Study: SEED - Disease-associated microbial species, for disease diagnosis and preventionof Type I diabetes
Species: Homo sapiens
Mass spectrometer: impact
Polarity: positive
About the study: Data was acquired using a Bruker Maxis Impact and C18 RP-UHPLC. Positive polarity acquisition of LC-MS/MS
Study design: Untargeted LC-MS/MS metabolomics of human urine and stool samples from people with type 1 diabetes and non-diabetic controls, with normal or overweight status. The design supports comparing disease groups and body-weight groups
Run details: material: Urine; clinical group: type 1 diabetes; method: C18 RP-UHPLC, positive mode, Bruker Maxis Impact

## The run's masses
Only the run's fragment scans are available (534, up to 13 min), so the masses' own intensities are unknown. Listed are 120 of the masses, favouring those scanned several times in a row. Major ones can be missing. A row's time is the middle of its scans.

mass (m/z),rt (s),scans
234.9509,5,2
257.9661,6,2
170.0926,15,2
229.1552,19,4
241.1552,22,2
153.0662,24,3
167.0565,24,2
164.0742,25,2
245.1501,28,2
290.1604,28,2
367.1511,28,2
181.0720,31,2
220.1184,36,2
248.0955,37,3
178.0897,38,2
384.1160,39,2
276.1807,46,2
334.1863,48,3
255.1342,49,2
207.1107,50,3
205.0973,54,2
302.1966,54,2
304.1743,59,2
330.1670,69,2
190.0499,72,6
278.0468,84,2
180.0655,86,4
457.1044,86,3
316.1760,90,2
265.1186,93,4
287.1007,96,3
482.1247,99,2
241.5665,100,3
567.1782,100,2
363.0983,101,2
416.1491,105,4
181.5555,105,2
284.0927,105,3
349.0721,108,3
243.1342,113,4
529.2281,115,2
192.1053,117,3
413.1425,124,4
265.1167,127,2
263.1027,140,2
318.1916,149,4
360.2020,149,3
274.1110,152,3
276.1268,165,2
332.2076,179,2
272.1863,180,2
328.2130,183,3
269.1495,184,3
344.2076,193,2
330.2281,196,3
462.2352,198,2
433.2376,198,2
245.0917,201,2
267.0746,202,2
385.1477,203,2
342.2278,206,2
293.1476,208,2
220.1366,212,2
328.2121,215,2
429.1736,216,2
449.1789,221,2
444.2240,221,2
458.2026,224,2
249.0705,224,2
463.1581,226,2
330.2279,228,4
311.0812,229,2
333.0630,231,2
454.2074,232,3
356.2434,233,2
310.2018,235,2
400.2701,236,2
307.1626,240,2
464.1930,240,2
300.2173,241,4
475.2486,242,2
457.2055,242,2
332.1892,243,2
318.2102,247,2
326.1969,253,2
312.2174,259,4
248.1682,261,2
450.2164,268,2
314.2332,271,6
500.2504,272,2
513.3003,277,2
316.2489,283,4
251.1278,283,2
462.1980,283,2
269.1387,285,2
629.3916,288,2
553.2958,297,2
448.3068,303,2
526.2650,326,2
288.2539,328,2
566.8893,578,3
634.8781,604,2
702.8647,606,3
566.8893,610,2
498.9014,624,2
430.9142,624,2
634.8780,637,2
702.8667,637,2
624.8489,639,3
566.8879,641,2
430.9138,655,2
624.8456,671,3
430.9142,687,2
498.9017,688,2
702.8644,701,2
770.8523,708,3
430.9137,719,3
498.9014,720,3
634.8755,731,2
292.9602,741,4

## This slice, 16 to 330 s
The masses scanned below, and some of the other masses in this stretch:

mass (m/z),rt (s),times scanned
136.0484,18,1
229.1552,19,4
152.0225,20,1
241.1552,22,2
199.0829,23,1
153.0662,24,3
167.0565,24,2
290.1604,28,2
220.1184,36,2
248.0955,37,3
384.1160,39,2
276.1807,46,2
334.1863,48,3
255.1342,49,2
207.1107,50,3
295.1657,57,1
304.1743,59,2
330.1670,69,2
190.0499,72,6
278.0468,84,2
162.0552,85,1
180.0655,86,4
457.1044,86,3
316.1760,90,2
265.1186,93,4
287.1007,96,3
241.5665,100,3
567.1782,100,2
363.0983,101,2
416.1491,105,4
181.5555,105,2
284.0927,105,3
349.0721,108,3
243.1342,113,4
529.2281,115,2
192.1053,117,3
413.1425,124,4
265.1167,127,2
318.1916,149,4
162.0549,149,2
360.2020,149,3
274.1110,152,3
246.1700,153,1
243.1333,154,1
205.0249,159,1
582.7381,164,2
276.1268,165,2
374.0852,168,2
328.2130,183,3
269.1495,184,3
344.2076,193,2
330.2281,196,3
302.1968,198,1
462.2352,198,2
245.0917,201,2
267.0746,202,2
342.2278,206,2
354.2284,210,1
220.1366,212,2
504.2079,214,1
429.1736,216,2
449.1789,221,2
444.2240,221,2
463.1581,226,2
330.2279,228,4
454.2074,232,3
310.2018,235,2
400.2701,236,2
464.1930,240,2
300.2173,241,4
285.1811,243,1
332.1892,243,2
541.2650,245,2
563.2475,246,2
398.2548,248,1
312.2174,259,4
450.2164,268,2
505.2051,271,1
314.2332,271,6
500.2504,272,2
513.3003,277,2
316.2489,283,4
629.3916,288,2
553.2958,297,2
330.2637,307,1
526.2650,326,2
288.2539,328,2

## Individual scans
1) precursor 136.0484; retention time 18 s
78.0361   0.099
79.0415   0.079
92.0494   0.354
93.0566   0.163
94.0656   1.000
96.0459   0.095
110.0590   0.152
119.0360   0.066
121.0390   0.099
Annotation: Low-mass fragments fit 92.0494 C6H6N+.

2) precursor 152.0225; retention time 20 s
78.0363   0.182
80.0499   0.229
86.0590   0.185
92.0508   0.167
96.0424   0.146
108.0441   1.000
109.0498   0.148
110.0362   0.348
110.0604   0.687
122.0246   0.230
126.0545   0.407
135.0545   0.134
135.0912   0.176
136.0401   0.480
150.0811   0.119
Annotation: Unknown.

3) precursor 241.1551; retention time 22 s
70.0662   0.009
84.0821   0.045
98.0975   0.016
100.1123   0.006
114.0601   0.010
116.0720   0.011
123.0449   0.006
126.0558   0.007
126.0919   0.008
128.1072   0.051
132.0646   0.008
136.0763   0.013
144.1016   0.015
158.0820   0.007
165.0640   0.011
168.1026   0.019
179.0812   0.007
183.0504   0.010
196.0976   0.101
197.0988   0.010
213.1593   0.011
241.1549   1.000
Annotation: Composition C12H21N2O3+; not identified further. (p = 0.95).
Assigned peaks:
  m/z 70.0662 C4H8N+
  m/z 98.0975 C6H12N+
  m/z 100.1123 C6H14N+
  m/z 123.0449 C7H7O2+
  m/z 126.0558 C6H8NO2+
  m/z 126.0919 C7H12NO+
  m/z 128.1072 C7H14NO+
  m/z 136.0763 C8H10NO+
  m/z 144.1016 C7H14NO2+ (loss of C5H7NO)
  m/z 158.0820 C7H12NO3+ (loss of C5H9N)
  m/z 168.1026 C9H14NO2+ (loss of C3H7NO)
  m/z 179.0812 C9H11N2O2+
  m/z 196.0976 C10H14NO3+ (loss of C2H7N)
  m/z 213.1593 C11H21N2O2+ (loss of CO)
  m/z 241.1549 precursor

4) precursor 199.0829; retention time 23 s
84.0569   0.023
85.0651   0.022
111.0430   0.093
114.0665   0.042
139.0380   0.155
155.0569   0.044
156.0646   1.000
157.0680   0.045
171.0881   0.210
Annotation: C7H11N4O3+; most likely C7H10N4O3 as [M+H]+. No structure assigned. (p = 0.99).
Assigned peaks:
  m/z 114.0665 C4H8N3O+ (loss of C3H3NO2)
  m/z 139.0380 C5H5N3O2+•
  m/z 155.0569 C5H7N4O2+ (loss of C2H4O)
  m/z 156.0646 C5H8N4O2+•
  m/z 171.0881 C6H11N4O2+ (loss of CO)
Ranked candidates for C7H10N4O3 [M+H]+:
  CN(C=O)c1c(N)[nH]c(=O)n(C)c1=O 0.06
  CNc1[nH]c(=O)[nH]c(=O)c1N(C)C=O 0.04
  6-Amino-5-(N-methylformylamino)-1-methyluracil, CN(C=O)c1c(N)n(C)c(=O)[nH]c1=O 0.04
  something else 0.86

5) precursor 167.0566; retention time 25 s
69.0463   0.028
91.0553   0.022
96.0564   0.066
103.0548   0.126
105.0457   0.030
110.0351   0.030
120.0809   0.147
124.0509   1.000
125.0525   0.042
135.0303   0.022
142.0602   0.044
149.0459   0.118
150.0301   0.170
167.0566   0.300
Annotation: C6H7N4O2+; most likely C6H6N4O2 as [M+H]+. No structure assigned. (p = 0.98).
Assigned peaks:
  m/z 96.0564 C4H6N3+ (loss of C2HNO2)
  m/z 124.0509 C5H6N3O+ (loss of HNCO)
  m/z 149.0459 C6H5N4O+ (loss of H2O)
  m/z 150.0301 C6H4N3O2+ (loss of NH3)
  m/z 167.0566 precursor
Ranked candidates for C6H6N4O2 [M+H]+:
  7-methylxanthine, Cn1cnc2nc(O)nc(O)c21 0.48
  3-Methylxanthine, Cn1c(=O)[nH]c(=O)c2[nH]cnc21 0.07
  9-Methylxanthine, Cn1cnc2c(=O)[nH]c(=O)[nH]c21 0.04
  something else 0.41

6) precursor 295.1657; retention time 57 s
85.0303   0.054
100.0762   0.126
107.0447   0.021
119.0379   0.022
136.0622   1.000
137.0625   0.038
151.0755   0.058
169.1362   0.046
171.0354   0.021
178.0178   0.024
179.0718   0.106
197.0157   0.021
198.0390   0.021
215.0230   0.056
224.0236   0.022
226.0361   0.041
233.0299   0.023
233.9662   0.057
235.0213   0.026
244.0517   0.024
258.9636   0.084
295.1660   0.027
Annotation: Ion formula probably C15H23N2O4+. This spectrum alone may not be enough to confirm it.

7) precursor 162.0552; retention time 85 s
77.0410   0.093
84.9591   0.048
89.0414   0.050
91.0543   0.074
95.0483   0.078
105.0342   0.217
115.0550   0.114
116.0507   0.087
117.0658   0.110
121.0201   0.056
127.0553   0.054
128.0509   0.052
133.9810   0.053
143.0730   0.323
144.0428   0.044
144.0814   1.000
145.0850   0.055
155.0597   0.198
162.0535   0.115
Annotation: Composition C9H8NO2+; not identified further. A better scan would help confirm this. Much of the strong signal is not assigned to this ion.

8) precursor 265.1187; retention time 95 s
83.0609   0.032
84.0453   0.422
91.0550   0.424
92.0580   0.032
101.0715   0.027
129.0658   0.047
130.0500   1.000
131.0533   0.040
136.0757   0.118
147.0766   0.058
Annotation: Phenylacetylglutamine, C13H16N2O4, [M+H]+, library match (level 2). SMILES NC(=O)CCC(NC(=O)Cc1ccccc1)C(=O)O Isomers are not excluded.
Assigned peaks:
  m/z 83.0609 C4H7N2+
  m/z 84.0453 C4H6NO+
  m/z 91.0550 C7H7+ benzyl/tropylium
  m/z 101.0715 C4H9N2O+
  m/z 129.0658 C5H9N2O2+
  m/z 130.0500 C5H8NO3+ (*C(CCC(N)=O)C(=O)O)
  m/z 136.0757 C8H10NO+ (*NC(=O)Cc1ccccc1)
  m/z 147.0766 C5H11N2O3+ (*NC(CCC(N)=O)C(=O)O)

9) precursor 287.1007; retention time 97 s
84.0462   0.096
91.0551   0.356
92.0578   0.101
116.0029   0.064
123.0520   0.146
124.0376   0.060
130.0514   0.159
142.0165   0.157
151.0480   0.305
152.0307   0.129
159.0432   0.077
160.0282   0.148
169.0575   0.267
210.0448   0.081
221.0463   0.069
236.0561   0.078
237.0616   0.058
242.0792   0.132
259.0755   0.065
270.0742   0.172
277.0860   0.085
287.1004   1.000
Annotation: Elutes with scan 8, and together they fit one molecule, C13H16N2O4, as [M+H]+ there and [M+Na]+ here. [M+Na]+ of C13H16N2O4: Phenylacetylglutamine, NC(=O)CCC(NC(=O)Cc1ccccc1)C(=O)O. (p = 0.92).
Assigned peaks:
  m/z 91.0551 C7H7+ benzyl/tropylium
  m/z 124.0376 C4H7NNaO2+
  m/z 130.0514 C6H7N2Na+•
  m/z 151.0480 C5H8N2NaO2+
  m/z 242.0792 C12H13NNaO3+ (loss of CH3NO)
  m/z 270.0742 C13H13NNaO4+ (loss of NH3)
  m/z 287.1004 precursor
Ranked candidates for C13H16N2O4 [M+Na]+:
  Phenylacetylglutamine, NC(=O)CCC(NC(=O)Cc1ccccc1)C(=O)O 0.92
  something else 0.08

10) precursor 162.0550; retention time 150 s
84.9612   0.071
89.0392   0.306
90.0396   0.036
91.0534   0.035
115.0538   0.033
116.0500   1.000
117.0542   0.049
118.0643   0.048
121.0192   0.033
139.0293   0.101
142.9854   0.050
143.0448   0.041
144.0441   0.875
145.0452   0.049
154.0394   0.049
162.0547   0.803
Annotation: C9H8NO2+; most likely C9H7NO2 as [M+H]+. No structure assigned. (p = 0.97).
Assigned peaks:
  m/z 89.0392 C7H5+ (loss of C2H3NO2)
  m/z 116.0500 C8H6N+ (loss of CH2O2)
  m/z 144.0441 C9H6NO+ (loss of H2O)
  m/z 162.0547 precursor

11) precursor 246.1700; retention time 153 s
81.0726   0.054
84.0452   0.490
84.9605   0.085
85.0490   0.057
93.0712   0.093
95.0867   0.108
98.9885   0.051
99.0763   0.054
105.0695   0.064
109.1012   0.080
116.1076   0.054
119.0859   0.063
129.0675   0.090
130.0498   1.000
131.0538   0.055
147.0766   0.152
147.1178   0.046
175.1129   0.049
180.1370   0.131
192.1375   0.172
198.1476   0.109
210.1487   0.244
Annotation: Composition C12H24NO4+; not identified further. A better scan would help confirm this. (p = 0.97).
Assigned peaks:
  m/z 84.0452 C4H6NO+
  m/z 95.0867 C7H11+
  m/z 105.0695 C8H9+
  m/z 109.1012 C8H13+
  m/z 116.1076 C6H14NO+
  m/z 119.0859 C9H11+
  m/z 130.0498 C5H8NO3+
  m/z 147.1178 C11H15+
  m/z 175.1129 C12H15O+
  m/z 210.1487 C12H20NO2+ (loss of 2 H2O)

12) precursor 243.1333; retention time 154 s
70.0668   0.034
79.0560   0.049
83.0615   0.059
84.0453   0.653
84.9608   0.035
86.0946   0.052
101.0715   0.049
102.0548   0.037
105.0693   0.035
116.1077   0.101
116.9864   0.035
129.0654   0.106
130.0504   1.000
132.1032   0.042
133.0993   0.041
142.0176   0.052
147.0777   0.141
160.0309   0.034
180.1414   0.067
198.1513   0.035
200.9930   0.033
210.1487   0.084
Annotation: C11H19N2O4+; most likely C11H18N2O4 as [M+H]+. No structure assigned. A better scan would help confirm this. (p = 0.76).
Assigned peaks:
  m/z 83.0615 C4H7N2+
  m/z 84.0453 C4H6NO+
  m/z 101.0715 C4H9N2O+
  m/z 116.1077 C6H14NO+
  m/z 129.0654 C5H9N2O2+
  m/z 130.0504 C5H8NO3+
  m/z 132.1032 C6H14NO2+
  m/z 147.0777 C5H11N2O3+ (loss of C6H8O)
Ranked candidates for C11H18N2O4 [M+H]+:
  5-amino-2-(hex-2-enoylamino)-5-oxopentanoic acid, CCCC=CC(=O)NC(CCC(N)=O)C(=O)O (in silico) 0.14
  something else 0.86

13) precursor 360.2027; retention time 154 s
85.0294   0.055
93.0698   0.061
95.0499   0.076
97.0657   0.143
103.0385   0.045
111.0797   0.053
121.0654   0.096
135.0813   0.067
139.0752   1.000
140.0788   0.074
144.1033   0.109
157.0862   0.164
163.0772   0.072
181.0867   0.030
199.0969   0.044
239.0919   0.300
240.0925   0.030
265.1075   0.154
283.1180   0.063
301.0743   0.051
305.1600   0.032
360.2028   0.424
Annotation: Composition C17H30NO7+; not identified further. (p = 0.97).
Assigned peaks:
  m/z 85.0294 C4H5O2+
  m/z 93.0698 C7H9+
  m/z 95.0499 C6H7O+
  m/z 97.0657 C6H9O+
  m/z 103.0385 C4H7O3+
  m/z 111.0797 C7H11O+
  m/z 121.0654 C8H9O+
  m/z 135.0813 C9H11O+
  m/z 139.0752 C8H11O2+
  m/z 157.0862 C8H13O3+
  m/z 199.0969 C10H15O4+
  m/z 265.1075 C14H17O5+
  m/z 283.1180 C14H19O6+
  m/z 360.2028 precursor

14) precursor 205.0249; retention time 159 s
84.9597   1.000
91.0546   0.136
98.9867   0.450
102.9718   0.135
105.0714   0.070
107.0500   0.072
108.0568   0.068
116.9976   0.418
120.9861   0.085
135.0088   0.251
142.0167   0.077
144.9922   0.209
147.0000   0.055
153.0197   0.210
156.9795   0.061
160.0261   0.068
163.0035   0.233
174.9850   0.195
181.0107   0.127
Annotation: Low-mass fragments fit 91.0546 C7H7+.

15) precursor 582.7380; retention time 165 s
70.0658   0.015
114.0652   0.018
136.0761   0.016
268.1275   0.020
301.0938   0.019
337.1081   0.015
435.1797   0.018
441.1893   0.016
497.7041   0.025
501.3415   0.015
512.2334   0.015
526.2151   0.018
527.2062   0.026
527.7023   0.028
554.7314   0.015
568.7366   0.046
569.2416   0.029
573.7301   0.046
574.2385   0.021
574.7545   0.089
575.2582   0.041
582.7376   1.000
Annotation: Low-mass fragments fit 136.0761 C8H10NO+, 70.0658 C4H8N+. Commonly read as 136.0761 (tyrosine immonium), 70.0658 (proline immonium), though other structures fit.

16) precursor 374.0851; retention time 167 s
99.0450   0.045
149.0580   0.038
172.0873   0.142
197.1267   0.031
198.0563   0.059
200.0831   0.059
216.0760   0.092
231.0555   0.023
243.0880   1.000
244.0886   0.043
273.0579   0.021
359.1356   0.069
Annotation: C16H17NNaO8+; most likely C16H17NO8 as [M+Na]+. No structure assigned. This ion alone may not settle the call. (p = 0.92).
Assigned peaks:
  m/z 99.0450 C5H7O2+
  m/z 198.0563 C12H8NO2+
  m/z 243.0880 C11H15O6+

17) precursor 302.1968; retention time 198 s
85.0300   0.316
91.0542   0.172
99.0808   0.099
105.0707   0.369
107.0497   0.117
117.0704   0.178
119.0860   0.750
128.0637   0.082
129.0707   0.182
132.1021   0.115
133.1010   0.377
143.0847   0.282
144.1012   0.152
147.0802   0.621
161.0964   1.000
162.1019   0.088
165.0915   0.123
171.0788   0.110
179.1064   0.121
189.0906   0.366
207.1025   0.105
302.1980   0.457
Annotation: Composition C15H28NO5+; not identified further. (p = 0.99).
Assigned peaks:
  m/z 91.0542 C7H7+
  m/z 99.0808 C6H11O+
  m/z 105.0707 C8H9+
  m/z 107.0497 C7H7O+
  m/z 117.0704 C9H9+
  m/z 119.0860 C9H11+
  m/z 129.0707 C10H9+
  m/z 132.1021 C6H14NO2+
  m/z 133.1010 C10H13+
  m/z 147.0802 C10H11O+
  m/z 161.0964 C11H13O+
  m/z 165.0915 C10H13O2+
  m/z 189.0906 C12H13O2+
  m/z 207.1025 C12H15O3+
  m/z 302.1980 precursor

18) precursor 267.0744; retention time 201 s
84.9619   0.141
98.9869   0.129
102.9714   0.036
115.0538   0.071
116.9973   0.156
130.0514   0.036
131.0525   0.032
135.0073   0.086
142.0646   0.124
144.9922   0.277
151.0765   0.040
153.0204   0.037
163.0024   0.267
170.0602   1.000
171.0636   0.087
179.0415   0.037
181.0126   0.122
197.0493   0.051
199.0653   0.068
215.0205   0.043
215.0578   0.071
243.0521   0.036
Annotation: C13H12N2NaO3+; most likely C13H12N2O3 as [M+Na]+. No structure assigned. (p = 0.91).
Assigned peaks:
  m/z 115.0538 C9H7+
  m/z 142.0646 C10H8N+
  m/z 151.0765 C9H11O2+
  m/z 170.0602 C11H8NO+ (loss of C2H4NNaO2)
Ranked candidates for C13H12N2O3 [M+Na]+:
  Indolyl-3-acryloylglycine, O=C(O)CNC(=O)C=Cc1c[nH]c2ccccc12 0.49
  2-[3-(1H-indol-2-yl)prop-2-enoylamino]acetic acid, O=C(O)CNC(=O)C=Cc1cc2ccccc2[nH]1 0.18
  something else 0.33

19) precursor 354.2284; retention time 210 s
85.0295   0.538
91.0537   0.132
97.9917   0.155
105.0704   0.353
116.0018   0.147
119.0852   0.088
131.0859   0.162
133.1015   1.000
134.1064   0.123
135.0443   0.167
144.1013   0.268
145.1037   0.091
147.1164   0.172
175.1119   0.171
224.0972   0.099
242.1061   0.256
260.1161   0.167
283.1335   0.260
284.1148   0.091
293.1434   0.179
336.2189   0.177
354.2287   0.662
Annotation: Lipid: CAR 12:3;O (C19H31NO5, [M+H]+). Only the carbons, unsaturation and extra oxygens of the chain are known.
Assigned peaks:
  m/z 85.0295 C4H5O2+
  m/z 91.0537 C7H7+
  m/z 105.0704 C8H9+
  m/z 119.0852 C9H11+
  m/z 131.0859 C10H11+
  m/z 133.1015 C10H13+
  m/z 135.0443 C8H7O2+
  m/z 144.1013 C7H14NO2+
  m/z 147.1164 C11H15+
  m/z 175.1119 C12H15O+
  m/z 336.2189 C19H30NO4+ (loss of H2O)
  m/z 354.2287 precursor

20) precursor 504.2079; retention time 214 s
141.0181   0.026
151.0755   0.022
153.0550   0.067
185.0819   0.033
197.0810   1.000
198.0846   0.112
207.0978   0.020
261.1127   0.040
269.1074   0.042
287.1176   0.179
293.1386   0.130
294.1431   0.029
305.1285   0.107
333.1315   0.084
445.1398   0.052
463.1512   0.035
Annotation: C22H34NO12+; most likely C22H30O12 as [M+NH4]+. No structure assigned. (p = 0.94).
Assigned peaks:
  m/z 153.0550 C8H9O3+
  m/z 197.0810 C10H13O4+
  m/z 261.1127 C15H17O4+
  m/z 293.1386 C16H21O5+

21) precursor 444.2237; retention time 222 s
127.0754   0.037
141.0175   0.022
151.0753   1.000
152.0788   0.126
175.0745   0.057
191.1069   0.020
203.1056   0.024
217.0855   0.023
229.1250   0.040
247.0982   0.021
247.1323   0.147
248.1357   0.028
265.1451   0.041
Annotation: C21H34NO9+; most likely C21H30O9 as [M+NH4]+. No structure assigned. (p = 0.97).
Assigned peaks:
  m/z 151.0753 C9H11O2+
  m/z 247.1323 C15H19O3+
  m/z 265.1451 C15H21O4+
Ranked candidates for C21H30O9 [M+NH4]+:
  gamma-CEHC Glc, Cc1c(OC2OC(CO)C(O)C(O)C2O)cc2c(c1C)OC(C)(CCC(=O)O)CC2 0.37
  something else 0.63

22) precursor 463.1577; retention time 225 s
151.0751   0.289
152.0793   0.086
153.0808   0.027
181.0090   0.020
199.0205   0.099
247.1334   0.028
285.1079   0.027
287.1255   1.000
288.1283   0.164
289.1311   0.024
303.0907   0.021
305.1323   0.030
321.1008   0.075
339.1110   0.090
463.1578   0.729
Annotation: C21H28NaO10+; most likely C21H28O10 as [M+Na]+. No structure assigned. (p = 0.93). Likely class: Organooxygen compounds. This ion alone may not settle the call.
Assigned peaks:
  m/z 151.0751 C9H11O2+
  m/z 287.1255 C15H20NaO4+
  m/z 463.1578 precursor

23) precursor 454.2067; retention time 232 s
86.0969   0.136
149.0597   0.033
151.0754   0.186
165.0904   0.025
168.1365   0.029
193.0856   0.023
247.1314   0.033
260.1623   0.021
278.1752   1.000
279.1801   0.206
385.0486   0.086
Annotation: C22H32NO9+; most likely C22H31NO9 as [M+H]+. No structure assigned. (p = 0.97).
Assigned peaks:
  m/z 86.0969 C5H12N+
  m/z 151.0754 C9H11O2+
  m/z 278.1752 C16H24NO3+
Ranked candidates for C22H31NO9 [M+H]+:
  O=C(O)C1OC(Oc2cc(CCCCC(=O)N3CCCCC3)ccc2O)C(O)C(O)C1O (in silico) 0.12
  O=C(O)C1OC(Oc2ccc(CCCCC(=O)N3CCCCC3)cc2O)C(O)C(O)C1O (in silico) 0.10
  something else 0.78

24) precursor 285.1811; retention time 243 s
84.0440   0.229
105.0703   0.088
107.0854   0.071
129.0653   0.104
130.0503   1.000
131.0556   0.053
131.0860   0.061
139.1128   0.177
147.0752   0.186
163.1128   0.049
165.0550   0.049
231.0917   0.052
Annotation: Composition C14H25N2O4+; not identified further. (p = 1.00).
Assigned peaks:
  m/z 84.0440 C4H6NO+
  m/z 105.0703 C8H9+
  m/z 107.0854 C8H11+
  m/z 129.0653 C5H9N2O2+
  m/z 130.0503 C5H8NO3+
  m/z 131.0860 C10H11+
  m/z 139.1128 C9H15O+
  m/z 163.1128 C11H15O+

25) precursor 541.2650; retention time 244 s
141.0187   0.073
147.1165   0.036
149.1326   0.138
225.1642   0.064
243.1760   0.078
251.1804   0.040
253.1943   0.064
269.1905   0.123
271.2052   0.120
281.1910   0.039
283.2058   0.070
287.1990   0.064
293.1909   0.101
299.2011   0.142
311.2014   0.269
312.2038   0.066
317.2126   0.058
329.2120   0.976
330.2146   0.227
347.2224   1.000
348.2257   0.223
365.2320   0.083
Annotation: [M+H]+ of C27H40O11; a weak lead is CC12CCC(OC3OC(C(=O)O)C(O)C(O)C3O)CC1CCC1C2C(=O)CC2(C)C1CCC2(O)C(=O)CO or something close to it. (p = 0.52). Likely class: Steroids and steroid derivatives.
Assigned peaks:
  m/z 141.0187 C6H5O4+
  m/z 149.1326 C11H17+
  m/z 225.1642 C17H21+
  m/z 243.1760 C17H23O+
  m/z 251.1804 C19H23+
  m/z 269.1905 C19H25O+
  m/z 271.2052 C19H27O+
  m/z 283.2058 C20H27O+
  m/z 293.1909 C21H25O+
  m/z 299.2011 C20H27O2+
  m/z 311.2014 C21H27O2+
  m/z 317.2126 C20H29O3+
  m/z 329.2120 C21H29O3+
  m/z 347.2224 C21H31O4+
  m/z 365.2320 C21H33O5+
Ranked candidates for C27H40O11 [M+H]+:
  CC12CCC(OC3OC(C(=O)O)C(O)C(O)C3O)CC1CCC1C2C(=O)CC2(C)C1CCC2(O)C(=O)CO 0.33
  CC12CCC(O)CC1CCC1C2C(=O)CC2(C)C1CCC2(O)C(=O)COC1OC(C(=O)O)C(O)C(O)C1O 0.23
  something else 0.44

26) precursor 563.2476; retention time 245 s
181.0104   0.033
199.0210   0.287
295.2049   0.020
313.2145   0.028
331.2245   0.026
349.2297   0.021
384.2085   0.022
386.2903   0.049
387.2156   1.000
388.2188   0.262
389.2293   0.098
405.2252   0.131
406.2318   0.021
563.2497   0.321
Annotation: Appears at about the same time as scan 25, and the two masses fit one molecule, C27H40O11, as [M+H]+ there and [M+Na]+ here. The ion is then C27H40NaO11+.
Assigned peaks:
  m/z 199.0210 C6H8NaO6+
  m/z 387.2156 C21H32NaO5+
  m/z 389.2293 C21H34NaO5+
  m/z 405.2252 C21H34NaO6+
  m/z 563.2497 precursor
Ranked candidates for C27H40O11 [M+Na]+:
  Tetrahydroaldosterone-3-glucuronide, CC12CCC(OC3OC(C(=O)O)C(O)C(O)C3O)CC1CCC1C2C2CC3(C(O)O2)C(C(=O)CO)CCC13 0.16
  CC12CCC(O)CC1CCC1C2C(=O)CC2(C)C1CCC2(O)C(=O)COC1OC(C(=O)O)C(O)C(O)C1O 0.12
  something else 0.72

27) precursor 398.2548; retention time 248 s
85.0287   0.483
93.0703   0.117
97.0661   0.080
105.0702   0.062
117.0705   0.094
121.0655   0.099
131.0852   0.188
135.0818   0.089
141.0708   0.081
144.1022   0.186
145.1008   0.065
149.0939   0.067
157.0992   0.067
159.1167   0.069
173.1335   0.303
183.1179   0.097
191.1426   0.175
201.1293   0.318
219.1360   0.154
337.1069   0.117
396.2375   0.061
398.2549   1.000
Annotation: CAR 14:3;O2, C21H35NO6, [M+H]+; acylcarnitine by its class-specific fragments. The places of the oxygens and of any double bond are not determined.
Assigned peaks:
  m/z 85.0287 C4H5O2+
  m/z 93.0703 C7H9+
  m/z 105.0702 C8H9+
  m/z 117.0705 C9H9+
  m/z 121.0655 C8H9O+
  m/z 131.0852 C10H11+
  m/z 141.0708 C11H9+
  m/z 144.1022 C7H14NO2+
  m/z 145.1008 C11H13+
  m/z 159.1167 C12H15+
  m/z 173.1335 C13H17+
  m/z 183.1179 C14H15+
  m/z 191.1426 C13H19O+
  m/z 398.2549 precursor

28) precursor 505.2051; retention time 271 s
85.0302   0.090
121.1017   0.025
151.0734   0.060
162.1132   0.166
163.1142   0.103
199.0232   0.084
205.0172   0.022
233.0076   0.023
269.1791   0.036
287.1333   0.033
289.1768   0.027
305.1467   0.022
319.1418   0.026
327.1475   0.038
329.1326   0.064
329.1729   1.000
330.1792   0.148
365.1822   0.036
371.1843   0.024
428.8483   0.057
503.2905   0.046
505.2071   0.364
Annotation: Composition C24H34NaO10+; not identified further. (p = 0.91).
Assigned peaks:
  m/z 151.0734 C7H12NaO2+
  m/z 199.0232 C8H7O6+
  m/z 329.1729 C18H26NaO4+
  m/z 505.2071 precursor

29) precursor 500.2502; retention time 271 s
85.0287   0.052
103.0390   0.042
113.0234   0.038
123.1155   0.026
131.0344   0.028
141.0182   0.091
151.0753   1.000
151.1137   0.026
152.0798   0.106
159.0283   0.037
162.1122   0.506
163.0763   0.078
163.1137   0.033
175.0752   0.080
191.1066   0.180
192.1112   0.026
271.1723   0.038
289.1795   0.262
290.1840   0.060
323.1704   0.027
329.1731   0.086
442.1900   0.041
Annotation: Composition C24H38NO10+; not identified further. (p = 0.99).
Assigned peaks:
  m/z 85.0287 C4H5O2+
  m/z 103.0390 C4H7O3+
  m/z 141.0182 C6H5O4+
  m/z 151.0753 C9H11O2+
  m/z 162.1122 C7H16NO3+
  m/z 163.0763 C10H11O2+
  m/z 175.0752 C11H11O2+
  m/z 191.1066 C12H15O2+
  m/z 289.1795 C18H25O3+

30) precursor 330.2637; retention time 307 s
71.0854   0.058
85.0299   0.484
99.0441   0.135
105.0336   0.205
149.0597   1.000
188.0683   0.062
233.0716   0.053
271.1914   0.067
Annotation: Composition C18H36NO4+; not identified further. (p = 0.98).
Assigned peaks:
  m/z 71.0854 C5H11+
  m/z 99.0441 C5H7O2+
  m/z 105.0336 C7H5O+
  m/z 149.0597 C9H9O2+
  m/z 271.1914 C15H27O4+ (loss of C3H9N)

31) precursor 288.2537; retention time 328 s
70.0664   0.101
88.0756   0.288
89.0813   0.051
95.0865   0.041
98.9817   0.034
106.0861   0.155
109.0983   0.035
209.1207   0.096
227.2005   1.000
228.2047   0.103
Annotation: Formula C16H33NO3, ion [M+H]+. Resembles Lauryl diethanolamide (CCCCCCCCCCCC(=O)N(CCO)CCO) but not peak for peak; possibly an isomer. Chain isomers are possible.
Assigned peaks:
  m/z 88.0756 C4H10NO+
  m/z 95.0865 C7H11+
  m/z 106.0861 C4H12NO2+
  m/z 227.2005 C14H27O2+ (loss of C2H7NO)

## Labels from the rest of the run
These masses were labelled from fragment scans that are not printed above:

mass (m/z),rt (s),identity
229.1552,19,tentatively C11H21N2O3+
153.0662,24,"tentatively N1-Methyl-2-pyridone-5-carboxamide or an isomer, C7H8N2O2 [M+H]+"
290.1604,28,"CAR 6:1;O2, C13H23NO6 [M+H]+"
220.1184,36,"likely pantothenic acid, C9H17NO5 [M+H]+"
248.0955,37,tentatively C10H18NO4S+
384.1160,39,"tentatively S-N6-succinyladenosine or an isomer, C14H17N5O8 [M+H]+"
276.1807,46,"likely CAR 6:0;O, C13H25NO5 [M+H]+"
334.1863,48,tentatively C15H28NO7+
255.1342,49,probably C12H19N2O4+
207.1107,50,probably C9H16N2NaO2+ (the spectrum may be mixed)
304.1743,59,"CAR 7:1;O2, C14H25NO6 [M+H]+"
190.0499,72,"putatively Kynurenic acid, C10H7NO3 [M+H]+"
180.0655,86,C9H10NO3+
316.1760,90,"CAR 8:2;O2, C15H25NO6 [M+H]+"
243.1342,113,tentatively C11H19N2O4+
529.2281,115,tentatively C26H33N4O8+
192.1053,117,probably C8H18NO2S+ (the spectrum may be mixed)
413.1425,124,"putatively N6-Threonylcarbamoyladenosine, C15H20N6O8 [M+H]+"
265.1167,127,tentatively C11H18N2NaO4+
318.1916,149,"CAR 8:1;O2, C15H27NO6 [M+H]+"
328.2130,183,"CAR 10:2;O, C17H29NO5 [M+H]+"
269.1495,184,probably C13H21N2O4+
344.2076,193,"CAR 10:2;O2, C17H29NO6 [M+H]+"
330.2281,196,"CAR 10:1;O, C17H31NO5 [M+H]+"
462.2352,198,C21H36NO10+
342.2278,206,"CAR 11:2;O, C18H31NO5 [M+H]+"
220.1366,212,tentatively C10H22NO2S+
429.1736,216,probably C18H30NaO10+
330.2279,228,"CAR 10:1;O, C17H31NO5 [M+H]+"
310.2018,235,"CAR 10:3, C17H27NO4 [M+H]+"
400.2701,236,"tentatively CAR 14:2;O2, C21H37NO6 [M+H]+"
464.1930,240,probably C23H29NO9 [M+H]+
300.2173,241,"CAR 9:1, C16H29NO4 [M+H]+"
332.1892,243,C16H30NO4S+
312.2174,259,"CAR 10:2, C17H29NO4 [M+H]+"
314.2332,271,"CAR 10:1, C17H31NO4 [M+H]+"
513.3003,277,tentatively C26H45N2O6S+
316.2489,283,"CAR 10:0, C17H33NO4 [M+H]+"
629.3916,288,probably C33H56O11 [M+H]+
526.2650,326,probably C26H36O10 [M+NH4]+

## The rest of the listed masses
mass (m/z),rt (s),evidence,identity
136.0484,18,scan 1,unlabelled
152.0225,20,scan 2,unlabelled
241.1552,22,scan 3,C12H21N2O3+
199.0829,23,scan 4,probably C7H10N4O3 [M+H]+
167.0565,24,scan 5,probably C6H6N4O2 [M+H]+
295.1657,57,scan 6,tentatively C15H23N2O4+
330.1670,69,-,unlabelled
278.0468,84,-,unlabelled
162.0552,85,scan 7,probably C9H8NO2+ (the spectrum may be mixed)
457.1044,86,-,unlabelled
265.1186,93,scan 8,"putatively Phenylacetylglutamine, C13H16N2O4 [M+H]+"
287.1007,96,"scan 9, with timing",probably [M+Na]+ of the molecule that gives 265.1186 (putatively Phenylacetylglutamine)
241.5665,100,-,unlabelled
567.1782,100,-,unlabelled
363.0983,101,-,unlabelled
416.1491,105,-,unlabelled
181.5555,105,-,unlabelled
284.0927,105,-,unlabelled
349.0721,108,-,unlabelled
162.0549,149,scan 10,probably C9H7NO2 [M+H]+
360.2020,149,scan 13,C17H30NO7+
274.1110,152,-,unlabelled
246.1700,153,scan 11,probably C12H24NO4+
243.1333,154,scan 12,probably C11H18N2O4 [M+H]+
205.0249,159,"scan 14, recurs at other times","unlabelled (perhaps background, or a peak's tail)"
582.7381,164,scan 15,unlabelled
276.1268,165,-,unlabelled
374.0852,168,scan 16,probably C16H17NO8 [M+Na]+
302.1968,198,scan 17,C15H28NO5+
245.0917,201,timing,probably [M+H]+ of the molecule that gives 267.0746 (C13H12N2O3)
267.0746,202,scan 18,probably C13H12N2O3 [M+Na]+
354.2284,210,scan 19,"CAR 12:3;O, C19H31NO5 [M+H]+"
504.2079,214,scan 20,probably C22H30O12 [M+NH4]+
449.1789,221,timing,probably [M+Na]+ of the molecule that gives 444.2240 (C21H30O9)
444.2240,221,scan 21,probably C21H30O9 [M+NH4]+
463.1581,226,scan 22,probably C21H28O10 [M+Na]+
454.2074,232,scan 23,probably C22H31NO9 [M+H]+
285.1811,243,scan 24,C14H25N2O4+
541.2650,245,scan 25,"tentatively CC12CCC(OC3OC(C(=O)O)C(O)C(O)C3O)CC1CCC1C2C(=O)CC2(C)C1CCC2(O)C(=O)CO or an isomer, C27H40O11 [M+H]+"
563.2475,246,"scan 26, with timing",probably [M+Na]+ of the molecule that gives 541.2650 (C27H40O11)
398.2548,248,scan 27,"CAR 14:3;O2, C21H35NO6 [M+H]+"
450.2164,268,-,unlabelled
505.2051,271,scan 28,C24H34NaO10+
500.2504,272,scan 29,C24H38NO10+
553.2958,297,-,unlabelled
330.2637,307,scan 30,C18H36NO4+
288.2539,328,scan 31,"tentatively Lauryl diethanolamide or an isomer, C16H33NO3 [M+H]+, usually a lab contaminant"

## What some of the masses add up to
- At 93 s, 2 masses probably come from one molecule, putatively Phenylacetylglutamine (C13H16N2O4): 265.1186 [M+H]+ and 287.1007 [M+Na]+.
- At 202 s, 2 masses probably come from one molecule, C13H12N2O3: 267.0746 [M+Na]+ and 245.0917 [M+H]+.
- At 221 s, 2 masses probably come from one molecule, C21H30O9: 444.2240 [M+NH4]+ and 449.1789 [M+Na]+.
- At 245 s, 2 masses probably come from one molecule, tentatively CC12CCC(OC3OC(C(=O)O)C(O)C(O)C3O)CC1CCC1C2C(=O)CC2(C)C1CCC2(O)C(=O)CO or an isomer (C27H40O11): 541.2650 [M+H]+ and 563.2475 [M+Na]+.